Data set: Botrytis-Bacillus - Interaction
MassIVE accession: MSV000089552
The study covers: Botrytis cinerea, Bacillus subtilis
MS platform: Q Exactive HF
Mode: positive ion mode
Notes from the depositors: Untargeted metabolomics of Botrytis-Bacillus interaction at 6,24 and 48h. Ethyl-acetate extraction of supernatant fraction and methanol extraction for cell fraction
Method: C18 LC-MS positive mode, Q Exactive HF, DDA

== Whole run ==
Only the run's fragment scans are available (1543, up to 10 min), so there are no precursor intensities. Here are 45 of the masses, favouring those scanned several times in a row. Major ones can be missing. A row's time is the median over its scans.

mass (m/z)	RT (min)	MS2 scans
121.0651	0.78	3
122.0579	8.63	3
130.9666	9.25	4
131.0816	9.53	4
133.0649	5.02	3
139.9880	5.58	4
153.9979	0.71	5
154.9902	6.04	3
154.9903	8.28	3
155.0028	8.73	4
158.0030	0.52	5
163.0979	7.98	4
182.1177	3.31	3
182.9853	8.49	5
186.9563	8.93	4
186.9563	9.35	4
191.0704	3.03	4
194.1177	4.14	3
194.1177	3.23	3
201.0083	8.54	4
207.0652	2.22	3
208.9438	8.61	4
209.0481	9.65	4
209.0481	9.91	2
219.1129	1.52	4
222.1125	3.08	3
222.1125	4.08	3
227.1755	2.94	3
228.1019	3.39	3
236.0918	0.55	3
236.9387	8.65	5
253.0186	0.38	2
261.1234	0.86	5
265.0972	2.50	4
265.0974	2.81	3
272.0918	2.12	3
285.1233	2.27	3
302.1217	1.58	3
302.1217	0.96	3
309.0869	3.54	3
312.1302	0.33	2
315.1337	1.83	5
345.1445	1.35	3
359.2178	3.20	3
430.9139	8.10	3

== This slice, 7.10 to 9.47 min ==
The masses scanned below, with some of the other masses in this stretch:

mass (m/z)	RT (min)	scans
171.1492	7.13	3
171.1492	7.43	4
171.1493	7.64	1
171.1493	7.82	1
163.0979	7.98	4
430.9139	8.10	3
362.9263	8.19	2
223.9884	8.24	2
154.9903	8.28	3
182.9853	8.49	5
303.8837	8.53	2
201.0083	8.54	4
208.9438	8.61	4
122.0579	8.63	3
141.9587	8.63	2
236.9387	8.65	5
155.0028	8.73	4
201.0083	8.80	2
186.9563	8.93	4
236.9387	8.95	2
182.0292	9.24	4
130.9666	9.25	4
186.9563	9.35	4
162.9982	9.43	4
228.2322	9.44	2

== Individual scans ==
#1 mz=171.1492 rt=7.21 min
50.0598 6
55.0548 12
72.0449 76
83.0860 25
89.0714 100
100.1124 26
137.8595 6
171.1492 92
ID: Assigned ions: 100.1124 C6H14N+, 89.0714 C3H9N2O+, 83.0860 C6H11+, 72.0449 C3H6NO+. Likely formula C9H18N2O ([M+H]+, ion C9H19N2O+). Confidence 0.89.
Ranked candidates for C9H18N2O [M+H]+:
- 3-Cyclohexyl-1,1-dimethylurea, CN(C)C(=O)NC1CCCCC1, p=0.28
- none of these, p=0.72

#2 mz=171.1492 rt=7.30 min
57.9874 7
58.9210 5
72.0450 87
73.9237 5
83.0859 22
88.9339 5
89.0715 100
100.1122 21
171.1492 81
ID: Fragment formulas: 89.0715 C3H9N2O+, 83.0859 C6H11+, 72.0450 C3H6NO+. Likely formula C9H18N2O ([M+H]+, ion C9H19N2O+). Confidence 0.88.
Ranked candidates for C9H18N2O [M+H]+:
- 3-Cyclohexyl-1,1-dimethylurea, CN(C)C(=O)NC1CCCCC1, p=0.27
- none of these, p=0.73

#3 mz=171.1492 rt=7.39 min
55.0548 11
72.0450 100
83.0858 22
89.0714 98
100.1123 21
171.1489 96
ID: Fragments: 100.1123 C6H14N+, 89.0714 C3H9N2O+, 83.0858 C6H11+, 72.0450 C3H6NO+, 55.0548 C4H7+. Likely formula C9H18N2O ([M+H]+, ion C9H19N2O+). Confidence 0.90.
Ranked candidates for C9H18N2O [M+H]+:
- 3-Cyclohexyl-1,1-dimethylurea, CN(C)C(=O)NC1CCCCC1, p=0.28
- none of these, p=0.72

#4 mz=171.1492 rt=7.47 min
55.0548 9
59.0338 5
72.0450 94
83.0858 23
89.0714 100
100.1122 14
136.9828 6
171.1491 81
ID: Fragments: 100.1122 C6H14N+, 89.0714 C3H9N2O+, 83.0858 C6H11+, 72.0450 C3H6NO+, 55.0548 C4H7+. Likely formula C9H18N2O ([M+H]+, ion C9H19N2O+). Confidence 0.89.
Ranked candidates for C9H18N2O [M+H]+:
- 3-Cyclohexyl-1,1-dimethylurea, CN(C)C(=O)NC1CCCCC1, p=0.28
- none of these, p=0.72

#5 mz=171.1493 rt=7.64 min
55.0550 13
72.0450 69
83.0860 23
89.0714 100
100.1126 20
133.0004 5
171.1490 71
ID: Fragment formulas: 89.0714 C3H9N2O+, 83.0860 C6H11+, 72.0450 C3H6NO+. Likely formula C9H18N2O ([M+H]+, ion C9H19N2O+). Confidence 0.89.
Ranked candidates for C9H18N2O [M+H]+:
- 3-Cyclohexyl-1,1-dimethylurea, CN(C)C(=O)NC1CCCCC1, p=0.28
- none of these, p=0.72

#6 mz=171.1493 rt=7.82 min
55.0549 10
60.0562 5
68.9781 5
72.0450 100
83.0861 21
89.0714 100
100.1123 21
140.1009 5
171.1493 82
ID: Assigned ions: 100.1123 C6H14N+, 89.0714 C3H9N2O+, 83.0861 C6H11+, 72.0450 C3H6NO+. Likely formula C9H18N2O ([M+H]+, ion C9H19N2O+). Confidence 0.89.
Ranked candidates for C9H18N2O [M+H]+:
- 3-Cyclohexyl-1,1-dimethylurea, CN(C)C(=O)NC1CCCCC1, p=0.28
- none of these, p=0.72

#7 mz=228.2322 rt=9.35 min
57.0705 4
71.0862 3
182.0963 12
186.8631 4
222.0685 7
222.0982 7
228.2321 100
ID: Fragment formulas: 71.0862 C5H11+, 57.0705 C4H9+. Tentative composition C14H30NO+.

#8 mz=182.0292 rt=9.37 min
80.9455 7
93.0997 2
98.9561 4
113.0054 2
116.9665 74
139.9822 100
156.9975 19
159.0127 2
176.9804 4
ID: Reads as inorganic or metal-containing ion. Confidence 0.80.

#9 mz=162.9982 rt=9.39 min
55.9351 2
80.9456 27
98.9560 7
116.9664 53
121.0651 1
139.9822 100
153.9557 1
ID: Reads as inorganic or metal-containing ion. Confidence 0.80.

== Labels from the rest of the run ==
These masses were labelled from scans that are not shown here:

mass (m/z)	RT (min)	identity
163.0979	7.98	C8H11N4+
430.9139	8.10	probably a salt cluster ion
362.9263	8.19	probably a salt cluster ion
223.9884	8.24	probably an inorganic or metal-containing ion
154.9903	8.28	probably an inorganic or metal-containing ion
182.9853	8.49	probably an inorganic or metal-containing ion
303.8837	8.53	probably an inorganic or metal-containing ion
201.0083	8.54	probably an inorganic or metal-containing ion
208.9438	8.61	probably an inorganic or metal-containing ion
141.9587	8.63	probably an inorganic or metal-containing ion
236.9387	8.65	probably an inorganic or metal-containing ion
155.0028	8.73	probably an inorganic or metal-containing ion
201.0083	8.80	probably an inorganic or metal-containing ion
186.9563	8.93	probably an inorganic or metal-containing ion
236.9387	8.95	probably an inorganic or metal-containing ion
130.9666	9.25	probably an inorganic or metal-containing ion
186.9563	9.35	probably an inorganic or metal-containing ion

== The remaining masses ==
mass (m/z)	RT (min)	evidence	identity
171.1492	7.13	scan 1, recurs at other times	probably C9H18N2O [M+H]+ (perhaps background, or a peak's tail)
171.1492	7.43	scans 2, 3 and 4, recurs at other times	probably C9H18N2O [M+H]+ (perhaps background, or a peak's tail)
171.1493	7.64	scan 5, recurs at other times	probably C9H18N2O [M+H]+ (perhaps background, or a peak's tail)
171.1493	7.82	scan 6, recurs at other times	probably C9H18N2O [M+H]+ (perhaps background, or a peak's tail)
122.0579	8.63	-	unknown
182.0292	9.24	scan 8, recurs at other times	probably an inorganic or metal-containing ion (perhaps background, or a peak's tail)
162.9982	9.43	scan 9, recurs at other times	probably an inorganic or metal-containing ion (perhaps background, or a peak's tail)
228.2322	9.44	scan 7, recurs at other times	tentatively C14H30NO+ (perhaps background, or a peak's tail)